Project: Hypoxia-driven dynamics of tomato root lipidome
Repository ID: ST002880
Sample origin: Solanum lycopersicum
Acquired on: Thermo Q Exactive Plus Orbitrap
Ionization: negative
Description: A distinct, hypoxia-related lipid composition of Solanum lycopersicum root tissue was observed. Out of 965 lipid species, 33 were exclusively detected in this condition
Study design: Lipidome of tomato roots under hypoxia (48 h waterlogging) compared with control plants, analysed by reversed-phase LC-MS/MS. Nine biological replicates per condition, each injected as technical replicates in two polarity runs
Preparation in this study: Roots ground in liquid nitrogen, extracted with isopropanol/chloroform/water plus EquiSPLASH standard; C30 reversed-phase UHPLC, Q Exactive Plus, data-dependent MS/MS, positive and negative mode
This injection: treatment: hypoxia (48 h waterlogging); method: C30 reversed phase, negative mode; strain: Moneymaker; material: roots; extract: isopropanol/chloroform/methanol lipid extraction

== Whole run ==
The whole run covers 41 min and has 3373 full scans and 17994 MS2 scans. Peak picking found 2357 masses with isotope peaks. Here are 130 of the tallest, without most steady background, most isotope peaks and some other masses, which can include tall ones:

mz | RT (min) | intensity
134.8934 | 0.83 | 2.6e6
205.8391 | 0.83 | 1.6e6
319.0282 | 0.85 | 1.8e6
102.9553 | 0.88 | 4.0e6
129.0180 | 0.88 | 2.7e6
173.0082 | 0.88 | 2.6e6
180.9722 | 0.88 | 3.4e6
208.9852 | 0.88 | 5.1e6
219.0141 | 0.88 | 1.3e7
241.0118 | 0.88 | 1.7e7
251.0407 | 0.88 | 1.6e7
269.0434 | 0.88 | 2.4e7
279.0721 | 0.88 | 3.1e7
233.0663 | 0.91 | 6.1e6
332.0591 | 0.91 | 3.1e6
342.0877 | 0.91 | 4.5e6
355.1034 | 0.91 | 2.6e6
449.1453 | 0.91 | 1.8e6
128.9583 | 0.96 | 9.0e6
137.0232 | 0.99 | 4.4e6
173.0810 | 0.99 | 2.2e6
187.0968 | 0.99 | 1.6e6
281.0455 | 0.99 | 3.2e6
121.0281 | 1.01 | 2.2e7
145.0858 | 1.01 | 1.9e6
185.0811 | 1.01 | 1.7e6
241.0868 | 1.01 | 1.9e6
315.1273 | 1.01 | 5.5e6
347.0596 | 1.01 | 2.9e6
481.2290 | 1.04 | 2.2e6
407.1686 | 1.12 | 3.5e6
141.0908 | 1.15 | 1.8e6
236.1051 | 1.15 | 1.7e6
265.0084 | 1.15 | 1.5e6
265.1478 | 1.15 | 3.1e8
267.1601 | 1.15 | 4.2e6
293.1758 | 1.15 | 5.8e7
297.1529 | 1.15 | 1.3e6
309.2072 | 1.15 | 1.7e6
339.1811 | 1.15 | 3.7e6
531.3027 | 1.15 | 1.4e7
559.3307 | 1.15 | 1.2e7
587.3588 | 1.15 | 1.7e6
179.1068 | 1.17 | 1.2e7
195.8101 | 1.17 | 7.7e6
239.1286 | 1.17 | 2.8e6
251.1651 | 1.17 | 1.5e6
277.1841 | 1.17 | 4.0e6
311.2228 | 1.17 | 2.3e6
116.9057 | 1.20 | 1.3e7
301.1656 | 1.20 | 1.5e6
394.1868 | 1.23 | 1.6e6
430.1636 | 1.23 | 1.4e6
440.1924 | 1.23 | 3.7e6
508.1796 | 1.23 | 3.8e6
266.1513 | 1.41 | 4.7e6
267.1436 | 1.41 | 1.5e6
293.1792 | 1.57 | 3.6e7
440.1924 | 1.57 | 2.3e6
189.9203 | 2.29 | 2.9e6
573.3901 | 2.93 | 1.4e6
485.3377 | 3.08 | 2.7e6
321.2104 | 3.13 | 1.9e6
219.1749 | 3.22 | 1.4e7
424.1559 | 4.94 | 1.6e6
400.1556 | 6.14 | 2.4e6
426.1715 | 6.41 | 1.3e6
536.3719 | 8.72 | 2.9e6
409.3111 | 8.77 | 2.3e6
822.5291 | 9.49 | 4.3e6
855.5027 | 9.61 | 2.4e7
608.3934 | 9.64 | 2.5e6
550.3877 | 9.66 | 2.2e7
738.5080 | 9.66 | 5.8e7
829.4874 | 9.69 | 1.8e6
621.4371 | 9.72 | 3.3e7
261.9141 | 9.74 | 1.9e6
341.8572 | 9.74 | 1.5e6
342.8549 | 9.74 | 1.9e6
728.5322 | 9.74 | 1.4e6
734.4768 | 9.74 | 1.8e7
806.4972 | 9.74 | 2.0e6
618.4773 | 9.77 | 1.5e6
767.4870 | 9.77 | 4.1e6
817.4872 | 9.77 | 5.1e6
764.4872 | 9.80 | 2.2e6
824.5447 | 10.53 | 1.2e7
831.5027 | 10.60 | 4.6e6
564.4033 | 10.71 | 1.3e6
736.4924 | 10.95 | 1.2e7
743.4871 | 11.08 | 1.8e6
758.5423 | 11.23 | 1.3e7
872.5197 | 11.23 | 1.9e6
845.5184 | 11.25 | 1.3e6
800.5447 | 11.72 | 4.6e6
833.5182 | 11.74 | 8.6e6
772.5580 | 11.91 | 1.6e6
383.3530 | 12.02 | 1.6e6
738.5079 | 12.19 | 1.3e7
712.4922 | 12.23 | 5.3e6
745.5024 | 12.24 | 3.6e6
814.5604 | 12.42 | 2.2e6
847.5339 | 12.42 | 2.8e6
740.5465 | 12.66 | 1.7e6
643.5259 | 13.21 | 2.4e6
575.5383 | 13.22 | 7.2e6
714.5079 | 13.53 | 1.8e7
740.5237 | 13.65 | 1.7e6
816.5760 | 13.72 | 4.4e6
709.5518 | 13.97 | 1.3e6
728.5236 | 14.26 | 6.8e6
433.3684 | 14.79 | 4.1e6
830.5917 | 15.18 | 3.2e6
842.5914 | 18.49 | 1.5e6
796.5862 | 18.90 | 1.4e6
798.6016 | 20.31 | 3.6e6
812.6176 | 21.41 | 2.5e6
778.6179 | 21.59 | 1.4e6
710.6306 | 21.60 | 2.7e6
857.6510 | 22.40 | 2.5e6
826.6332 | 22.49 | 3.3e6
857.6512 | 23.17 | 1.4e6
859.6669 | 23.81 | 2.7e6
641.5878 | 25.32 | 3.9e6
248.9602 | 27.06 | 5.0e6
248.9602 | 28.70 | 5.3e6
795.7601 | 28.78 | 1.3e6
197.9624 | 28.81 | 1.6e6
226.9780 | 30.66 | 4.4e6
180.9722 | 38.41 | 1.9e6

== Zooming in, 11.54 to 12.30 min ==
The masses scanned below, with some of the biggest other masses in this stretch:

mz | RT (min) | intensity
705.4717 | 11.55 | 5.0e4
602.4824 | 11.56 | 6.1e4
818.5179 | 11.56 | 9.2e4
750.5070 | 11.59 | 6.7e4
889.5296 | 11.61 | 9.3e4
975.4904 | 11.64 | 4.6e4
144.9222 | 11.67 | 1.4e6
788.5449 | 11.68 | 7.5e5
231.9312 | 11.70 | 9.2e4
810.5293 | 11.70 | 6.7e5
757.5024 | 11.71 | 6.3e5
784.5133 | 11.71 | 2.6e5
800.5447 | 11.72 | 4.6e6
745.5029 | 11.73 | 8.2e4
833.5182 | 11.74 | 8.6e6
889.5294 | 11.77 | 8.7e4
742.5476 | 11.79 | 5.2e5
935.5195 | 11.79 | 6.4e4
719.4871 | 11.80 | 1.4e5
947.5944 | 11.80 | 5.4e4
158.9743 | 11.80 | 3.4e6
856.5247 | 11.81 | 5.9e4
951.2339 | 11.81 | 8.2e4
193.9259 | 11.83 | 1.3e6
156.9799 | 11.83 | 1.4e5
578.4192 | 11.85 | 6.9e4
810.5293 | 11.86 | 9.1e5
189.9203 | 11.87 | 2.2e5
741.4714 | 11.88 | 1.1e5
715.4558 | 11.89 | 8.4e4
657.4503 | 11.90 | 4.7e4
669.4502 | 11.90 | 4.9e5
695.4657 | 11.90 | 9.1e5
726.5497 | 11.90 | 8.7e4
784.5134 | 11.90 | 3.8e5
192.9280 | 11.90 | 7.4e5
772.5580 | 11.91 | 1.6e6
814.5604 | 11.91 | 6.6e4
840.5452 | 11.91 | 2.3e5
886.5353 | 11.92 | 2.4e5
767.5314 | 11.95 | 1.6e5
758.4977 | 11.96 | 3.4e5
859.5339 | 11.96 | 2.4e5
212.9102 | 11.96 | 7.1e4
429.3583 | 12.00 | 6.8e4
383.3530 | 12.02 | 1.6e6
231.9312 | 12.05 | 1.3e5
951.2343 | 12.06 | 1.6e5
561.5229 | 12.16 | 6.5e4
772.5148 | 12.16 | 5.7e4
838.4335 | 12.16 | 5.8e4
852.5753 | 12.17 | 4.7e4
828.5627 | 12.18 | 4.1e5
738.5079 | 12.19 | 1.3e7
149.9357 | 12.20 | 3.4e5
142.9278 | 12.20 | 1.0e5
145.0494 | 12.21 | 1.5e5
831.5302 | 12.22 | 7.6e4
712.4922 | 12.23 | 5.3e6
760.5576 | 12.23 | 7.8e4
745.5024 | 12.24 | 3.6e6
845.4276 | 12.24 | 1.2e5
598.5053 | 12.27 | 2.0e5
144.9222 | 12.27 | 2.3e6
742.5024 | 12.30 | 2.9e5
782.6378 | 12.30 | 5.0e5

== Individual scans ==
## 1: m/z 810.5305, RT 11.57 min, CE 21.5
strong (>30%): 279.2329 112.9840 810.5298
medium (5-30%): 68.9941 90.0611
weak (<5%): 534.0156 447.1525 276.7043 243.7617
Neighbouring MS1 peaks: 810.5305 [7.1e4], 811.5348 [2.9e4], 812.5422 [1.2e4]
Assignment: Probably PS 38:4, C44H78NO10P, as [M-H]-. A better scan would help confirm this. Estimated probability 0.80.
Annotated peaks:
  279.2329 = C18H31O2-
  810.5298 = C44H77NO10P- (precursor)

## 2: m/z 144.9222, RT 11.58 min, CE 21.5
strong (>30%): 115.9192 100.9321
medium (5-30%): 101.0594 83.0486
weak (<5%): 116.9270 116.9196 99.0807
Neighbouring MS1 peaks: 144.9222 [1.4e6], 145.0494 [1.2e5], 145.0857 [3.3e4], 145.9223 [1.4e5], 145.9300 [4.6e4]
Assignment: Reads as inorganic or metal-containing ion. Estimated probability 0.80.

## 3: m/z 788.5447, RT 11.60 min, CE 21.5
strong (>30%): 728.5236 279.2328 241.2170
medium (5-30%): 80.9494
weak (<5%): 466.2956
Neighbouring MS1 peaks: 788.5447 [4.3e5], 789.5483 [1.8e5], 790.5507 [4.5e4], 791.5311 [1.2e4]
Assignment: [M+HCOO]- of PC 15:0_18:2, C41H78NO8P (rule-based lipid annotation). Double-bond positions are not determined.
Annotated peaks:
  241.2170 = C15H29O2-
  279.2328 = C18H31O2-
  728.5236 = C40H75NO8P-

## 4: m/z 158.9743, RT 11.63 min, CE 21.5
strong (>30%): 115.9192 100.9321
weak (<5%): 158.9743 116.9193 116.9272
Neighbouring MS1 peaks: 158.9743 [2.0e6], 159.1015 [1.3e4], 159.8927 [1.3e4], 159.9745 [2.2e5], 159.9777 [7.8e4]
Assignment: Reads as inorganic or metal-containing ion. Estimated probability 0.80.

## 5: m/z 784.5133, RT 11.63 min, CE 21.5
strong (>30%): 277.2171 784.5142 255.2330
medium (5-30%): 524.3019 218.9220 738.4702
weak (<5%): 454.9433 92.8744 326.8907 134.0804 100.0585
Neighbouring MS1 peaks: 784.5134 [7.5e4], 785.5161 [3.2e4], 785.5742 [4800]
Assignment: Probably PS 36:3, C42H76NO10P, as [M-H]-. Estimated probability 0.84.
Annotated peaks:
  255.2330 = C16H31O2-
  277.2171 = C18H29O2-
  738.4702 = C40H69NO9P-
  784.5142 = C42H75NO10P- (precursor)

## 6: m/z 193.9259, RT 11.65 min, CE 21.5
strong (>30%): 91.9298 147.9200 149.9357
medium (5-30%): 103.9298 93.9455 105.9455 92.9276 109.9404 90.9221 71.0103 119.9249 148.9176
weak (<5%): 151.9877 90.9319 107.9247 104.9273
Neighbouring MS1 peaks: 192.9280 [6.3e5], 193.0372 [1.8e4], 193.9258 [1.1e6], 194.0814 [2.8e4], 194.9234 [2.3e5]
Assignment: Reads as inorganic or metal-containing ion. Estimated probability 0.80.

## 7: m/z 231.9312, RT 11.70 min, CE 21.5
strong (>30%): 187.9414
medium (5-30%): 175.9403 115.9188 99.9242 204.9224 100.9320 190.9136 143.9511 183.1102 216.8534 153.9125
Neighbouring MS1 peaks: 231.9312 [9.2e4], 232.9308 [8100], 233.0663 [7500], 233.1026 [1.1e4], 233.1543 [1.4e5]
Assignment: Reads as inorganic or metal-containing ion. Estimated probability 0.80.

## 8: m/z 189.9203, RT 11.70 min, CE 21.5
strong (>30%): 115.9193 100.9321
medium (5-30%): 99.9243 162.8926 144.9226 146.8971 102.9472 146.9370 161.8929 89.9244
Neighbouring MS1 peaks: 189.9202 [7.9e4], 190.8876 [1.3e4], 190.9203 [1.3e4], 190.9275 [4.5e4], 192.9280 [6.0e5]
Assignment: Reads as inorganic or metal-containing ion. Estimated probability 0.80.

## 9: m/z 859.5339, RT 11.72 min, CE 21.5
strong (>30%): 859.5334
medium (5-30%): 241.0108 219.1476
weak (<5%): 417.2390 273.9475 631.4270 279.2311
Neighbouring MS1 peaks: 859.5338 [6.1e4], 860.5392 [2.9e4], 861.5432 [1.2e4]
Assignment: Ion C45H80O13P-, likely [M-H]- of C45H81O13P; structure open.

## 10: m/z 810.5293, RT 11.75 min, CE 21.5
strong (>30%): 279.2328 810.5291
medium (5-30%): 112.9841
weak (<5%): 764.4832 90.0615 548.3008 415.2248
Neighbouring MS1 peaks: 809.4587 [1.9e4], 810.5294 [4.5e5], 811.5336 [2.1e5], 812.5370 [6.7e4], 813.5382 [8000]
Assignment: Appears at about the same time as scan 3, and together they fit one molecule, C41H78NO8P, as [M+HCOO]- there and [M-H+HCOONa]- here. From this scan alone: Probably PS 38:4, C44H78NO10P, as [M-H]-. Estimated probability 0.86.
Annotated peaks:
  279.2328 = C18H31O2-
  810.5291 = C44H77NO10P- (precursor)

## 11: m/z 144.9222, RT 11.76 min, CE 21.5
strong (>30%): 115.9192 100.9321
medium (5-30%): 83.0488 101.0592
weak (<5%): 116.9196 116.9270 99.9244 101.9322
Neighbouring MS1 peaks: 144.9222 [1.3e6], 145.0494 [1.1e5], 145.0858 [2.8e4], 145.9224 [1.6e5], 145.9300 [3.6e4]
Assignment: Reads as inorganic or metal-containing ion. Estimated probability 0.80.

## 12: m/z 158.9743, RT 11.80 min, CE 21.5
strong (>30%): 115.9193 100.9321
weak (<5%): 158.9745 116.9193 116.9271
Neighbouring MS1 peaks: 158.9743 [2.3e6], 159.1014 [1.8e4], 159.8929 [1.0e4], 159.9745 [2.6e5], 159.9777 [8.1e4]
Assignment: Reads as inorganic or metal-containing ion. Estimated probability 0.80.

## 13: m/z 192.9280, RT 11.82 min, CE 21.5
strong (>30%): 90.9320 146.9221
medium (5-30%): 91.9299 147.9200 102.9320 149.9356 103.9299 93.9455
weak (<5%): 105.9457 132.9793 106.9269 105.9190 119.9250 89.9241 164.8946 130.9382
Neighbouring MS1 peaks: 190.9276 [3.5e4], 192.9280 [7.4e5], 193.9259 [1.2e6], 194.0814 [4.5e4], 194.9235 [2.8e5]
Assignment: Reads as inorganic or metal-containing ion. Estimated probability 0.80.

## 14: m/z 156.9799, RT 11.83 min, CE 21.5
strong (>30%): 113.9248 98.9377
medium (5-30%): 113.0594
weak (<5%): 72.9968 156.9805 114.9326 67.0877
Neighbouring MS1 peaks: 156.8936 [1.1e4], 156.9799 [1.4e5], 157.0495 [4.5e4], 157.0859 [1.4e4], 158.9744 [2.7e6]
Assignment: Reads as inorganic or metal-containing ion. Estimated probability 0.80.

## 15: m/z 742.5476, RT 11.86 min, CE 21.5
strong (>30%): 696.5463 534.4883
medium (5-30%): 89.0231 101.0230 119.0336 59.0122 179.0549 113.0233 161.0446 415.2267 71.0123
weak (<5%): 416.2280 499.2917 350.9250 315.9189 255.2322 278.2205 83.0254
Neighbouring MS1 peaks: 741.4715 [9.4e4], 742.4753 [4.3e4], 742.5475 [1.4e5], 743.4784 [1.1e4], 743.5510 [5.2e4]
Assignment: The ion is C41H76NO10-.

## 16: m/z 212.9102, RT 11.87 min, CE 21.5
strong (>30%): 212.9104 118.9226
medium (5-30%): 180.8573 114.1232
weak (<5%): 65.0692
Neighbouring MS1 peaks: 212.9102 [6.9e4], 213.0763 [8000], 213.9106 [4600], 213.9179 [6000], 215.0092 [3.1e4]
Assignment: Reads as inorganic or metal-containing ion. A better scan would help confirm this. Estimated probability 0.78.

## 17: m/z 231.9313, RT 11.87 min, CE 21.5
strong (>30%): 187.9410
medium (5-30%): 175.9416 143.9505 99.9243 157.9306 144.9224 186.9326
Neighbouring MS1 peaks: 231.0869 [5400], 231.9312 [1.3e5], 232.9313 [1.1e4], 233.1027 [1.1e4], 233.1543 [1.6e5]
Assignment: Reads as inorganic or metal-containing ion. Estimated probability 0.80.

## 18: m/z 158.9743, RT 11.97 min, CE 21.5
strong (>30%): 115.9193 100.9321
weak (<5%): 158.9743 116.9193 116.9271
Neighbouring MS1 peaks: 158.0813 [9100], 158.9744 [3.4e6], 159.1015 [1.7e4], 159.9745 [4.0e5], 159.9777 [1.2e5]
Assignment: Reads as inorganic or metal-containing ion. Estimated probability 0.80.

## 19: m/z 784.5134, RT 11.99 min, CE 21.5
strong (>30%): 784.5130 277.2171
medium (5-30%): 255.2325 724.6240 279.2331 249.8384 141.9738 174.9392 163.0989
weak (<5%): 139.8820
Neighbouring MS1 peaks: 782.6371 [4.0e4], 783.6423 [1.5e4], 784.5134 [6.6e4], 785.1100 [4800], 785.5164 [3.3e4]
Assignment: Tentative composition C42H75NO10P-. Estimated probability 0.86.
Annotated peaks:
  255.2325 = C16H31O2-
  277.2171 = C18H29O2-
  279.2331 = C18H31O2-
  784.5130 = C42H75NO10P- (precursor)

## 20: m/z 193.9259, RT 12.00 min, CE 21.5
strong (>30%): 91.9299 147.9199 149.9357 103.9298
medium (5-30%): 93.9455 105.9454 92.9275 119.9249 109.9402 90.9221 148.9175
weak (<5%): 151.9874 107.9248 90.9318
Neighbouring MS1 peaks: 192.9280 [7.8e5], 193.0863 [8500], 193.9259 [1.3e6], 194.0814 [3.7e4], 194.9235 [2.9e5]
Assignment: Reads as inorganic or metal-containing ion. Estimated probability 0.80.

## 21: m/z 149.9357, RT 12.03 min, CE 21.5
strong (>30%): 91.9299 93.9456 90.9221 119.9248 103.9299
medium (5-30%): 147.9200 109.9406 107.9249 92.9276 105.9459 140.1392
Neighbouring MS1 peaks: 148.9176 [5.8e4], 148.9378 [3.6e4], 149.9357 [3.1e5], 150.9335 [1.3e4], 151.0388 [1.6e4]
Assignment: Reads as inorganic or metal-containing ion. Estimated probability 0.80.

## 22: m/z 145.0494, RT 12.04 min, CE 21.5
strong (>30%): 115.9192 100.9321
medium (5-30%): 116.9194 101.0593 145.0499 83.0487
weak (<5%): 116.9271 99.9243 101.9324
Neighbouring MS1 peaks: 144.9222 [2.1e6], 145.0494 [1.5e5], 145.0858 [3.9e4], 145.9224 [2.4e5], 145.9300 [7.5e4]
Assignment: Reads as inorganic or metal-containing ion. Estimated probability 0.80. The spectrum may be mixed.

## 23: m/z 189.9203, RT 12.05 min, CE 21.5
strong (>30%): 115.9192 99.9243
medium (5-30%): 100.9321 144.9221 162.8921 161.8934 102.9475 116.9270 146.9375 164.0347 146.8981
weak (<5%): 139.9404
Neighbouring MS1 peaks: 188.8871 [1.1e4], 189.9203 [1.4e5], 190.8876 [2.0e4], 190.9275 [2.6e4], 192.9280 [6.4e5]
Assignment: Reads as inorganic or metal-containing ion. Estimated probability 0.80.

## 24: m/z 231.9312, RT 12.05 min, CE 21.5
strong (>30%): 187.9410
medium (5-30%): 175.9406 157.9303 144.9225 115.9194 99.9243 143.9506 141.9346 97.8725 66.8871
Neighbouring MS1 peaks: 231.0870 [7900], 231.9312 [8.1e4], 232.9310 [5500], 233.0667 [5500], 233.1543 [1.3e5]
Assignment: Reads as inorganic or metal-containing ion. Estimated probability 0.80.

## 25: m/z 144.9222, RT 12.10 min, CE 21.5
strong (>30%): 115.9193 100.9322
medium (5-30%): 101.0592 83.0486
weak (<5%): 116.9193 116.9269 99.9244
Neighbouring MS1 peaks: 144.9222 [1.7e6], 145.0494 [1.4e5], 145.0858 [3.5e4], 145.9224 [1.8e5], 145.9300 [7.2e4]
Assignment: Reads as inorganic or metal-containing ion. Estimated probability 0.80.

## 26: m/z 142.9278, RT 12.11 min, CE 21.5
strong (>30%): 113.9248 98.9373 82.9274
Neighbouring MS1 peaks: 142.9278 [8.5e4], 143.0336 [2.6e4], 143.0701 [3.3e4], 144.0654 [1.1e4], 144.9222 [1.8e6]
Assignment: Reads as inorganic or metal-containing ion. A better scan would help confirm this. Estimated probability 0.78.

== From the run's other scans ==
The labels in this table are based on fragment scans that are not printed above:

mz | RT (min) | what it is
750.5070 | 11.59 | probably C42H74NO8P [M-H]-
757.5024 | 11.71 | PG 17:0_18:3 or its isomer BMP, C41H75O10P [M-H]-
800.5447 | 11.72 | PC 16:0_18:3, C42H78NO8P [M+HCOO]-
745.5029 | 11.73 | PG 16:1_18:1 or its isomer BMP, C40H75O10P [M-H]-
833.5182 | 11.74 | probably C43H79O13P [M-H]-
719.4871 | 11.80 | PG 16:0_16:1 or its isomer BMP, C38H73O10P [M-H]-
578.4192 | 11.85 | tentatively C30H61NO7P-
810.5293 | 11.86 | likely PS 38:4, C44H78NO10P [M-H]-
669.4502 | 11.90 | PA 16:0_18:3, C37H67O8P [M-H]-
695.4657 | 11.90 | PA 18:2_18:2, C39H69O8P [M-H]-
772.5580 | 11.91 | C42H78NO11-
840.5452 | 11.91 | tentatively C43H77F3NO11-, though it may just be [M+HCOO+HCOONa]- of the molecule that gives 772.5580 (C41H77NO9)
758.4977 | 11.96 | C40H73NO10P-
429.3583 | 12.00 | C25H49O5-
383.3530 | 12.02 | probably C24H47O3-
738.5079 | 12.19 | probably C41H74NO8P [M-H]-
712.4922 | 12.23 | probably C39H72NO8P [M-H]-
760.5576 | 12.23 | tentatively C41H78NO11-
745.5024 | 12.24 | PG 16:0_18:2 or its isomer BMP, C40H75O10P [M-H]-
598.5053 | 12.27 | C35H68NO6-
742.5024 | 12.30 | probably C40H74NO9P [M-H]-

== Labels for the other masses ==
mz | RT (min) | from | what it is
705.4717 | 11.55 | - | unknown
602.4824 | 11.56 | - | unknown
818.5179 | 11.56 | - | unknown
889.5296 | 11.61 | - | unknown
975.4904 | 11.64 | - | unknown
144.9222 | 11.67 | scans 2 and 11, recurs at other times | probably an inorganic or metal-containing ion (perhaps background, or a peak's tail)
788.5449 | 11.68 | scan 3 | PC 15:0_18:2, C41H78NO8P [M+HCOO]-
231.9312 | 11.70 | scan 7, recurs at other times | probably an inorganic or metal-containing ion (perhaps background, or a peak's tail)
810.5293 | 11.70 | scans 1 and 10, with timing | likely PS 38:4, C44H78NO10P [M-H]-, though it may just be [M-H+HCOONa]- of the molecule that gives 788.5449 (PC 15:0_18:2)
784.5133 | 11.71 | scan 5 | likely PS 36:3, C42H76NO10P [M-H]-
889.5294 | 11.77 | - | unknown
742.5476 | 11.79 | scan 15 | probably C41H76NO10-
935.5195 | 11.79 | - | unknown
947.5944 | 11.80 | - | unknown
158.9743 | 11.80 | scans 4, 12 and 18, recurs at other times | probably an inorganic or metal-containing ion (perhaps background, or a peak's tail)
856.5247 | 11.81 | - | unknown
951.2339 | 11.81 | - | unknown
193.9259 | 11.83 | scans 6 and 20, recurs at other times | probably an inorganic or metal-containing ion (perhaps background, or a peak's tail)
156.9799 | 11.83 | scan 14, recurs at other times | probably an inorganic or metal-containing ion (perhaps background, or a peak's tail)
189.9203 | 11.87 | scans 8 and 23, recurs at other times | probably an inorganic or metal-containing ion (perhaps background, or a peak's tail)
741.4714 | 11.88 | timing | probably [M+HCOO]- of the molecule that gives 695.4657 (PA 18:2_18:2)
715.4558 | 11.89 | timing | probably [M+HCOO]- of the molecule that gives 669.4502 (PA 16:0_18:3)
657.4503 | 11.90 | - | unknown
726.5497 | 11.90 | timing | probably [M-H]- of the molecule that gives 772.5580 (C41H77NO9)
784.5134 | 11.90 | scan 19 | tentatively C42H75NO10P-
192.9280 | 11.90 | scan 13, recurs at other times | probably an inorganic or metal-containing ion (perhaps background, or a peak's tail)
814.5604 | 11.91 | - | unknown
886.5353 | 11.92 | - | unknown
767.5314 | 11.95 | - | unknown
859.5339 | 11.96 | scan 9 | probably C45H81O13P [M-H]-
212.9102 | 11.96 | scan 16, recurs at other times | probably an inorganic or metal-containing ion (perhaps background, or a peak's tail)
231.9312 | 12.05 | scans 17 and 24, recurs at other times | probably an inorganic or metal-containing ion (perhaps background, or a peak's tail)
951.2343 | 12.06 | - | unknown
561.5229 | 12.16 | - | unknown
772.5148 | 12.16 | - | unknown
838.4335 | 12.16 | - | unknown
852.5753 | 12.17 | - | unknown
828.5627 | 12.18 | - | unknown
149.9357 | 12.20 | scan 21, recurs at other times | probably an inorganic or metal-containing ion (perhaps background, or a peak's tail)
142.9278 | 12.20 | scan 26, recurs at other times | probably an inorganic or metal-containing ion (perhaps background, or a peak's tail)
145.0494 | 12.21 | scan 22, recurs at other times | probably an inorganic or metal-containing ion (perhaps background, or a peak's tail)
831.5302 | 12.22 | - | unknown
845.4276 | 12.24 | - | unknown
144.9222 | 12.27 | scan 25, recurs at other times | probably an inorganic or metal-containing ion (perhaps background, or a peak's tail)
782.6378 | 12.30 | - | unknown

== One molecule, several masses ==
- At 11.90 min, 2 masses probably come from one molecule, PA 18:2_18:2 (C39H69O8P): 695.4657 [M-H]- and 741.4714 [M+HCOO]-.
- At 11.90 min, 2 masses probably come from one molecule, PA 16:0_18:3 (C37H67O8P): 669.4502 [M-H]- and 715.4558 [M+HCOO]-.
- At 11.91 min, 2 masses probably come from one molecule, C41H77NO9: 772.5580 [M+HCOO]- and 726.5497 [M-H]-.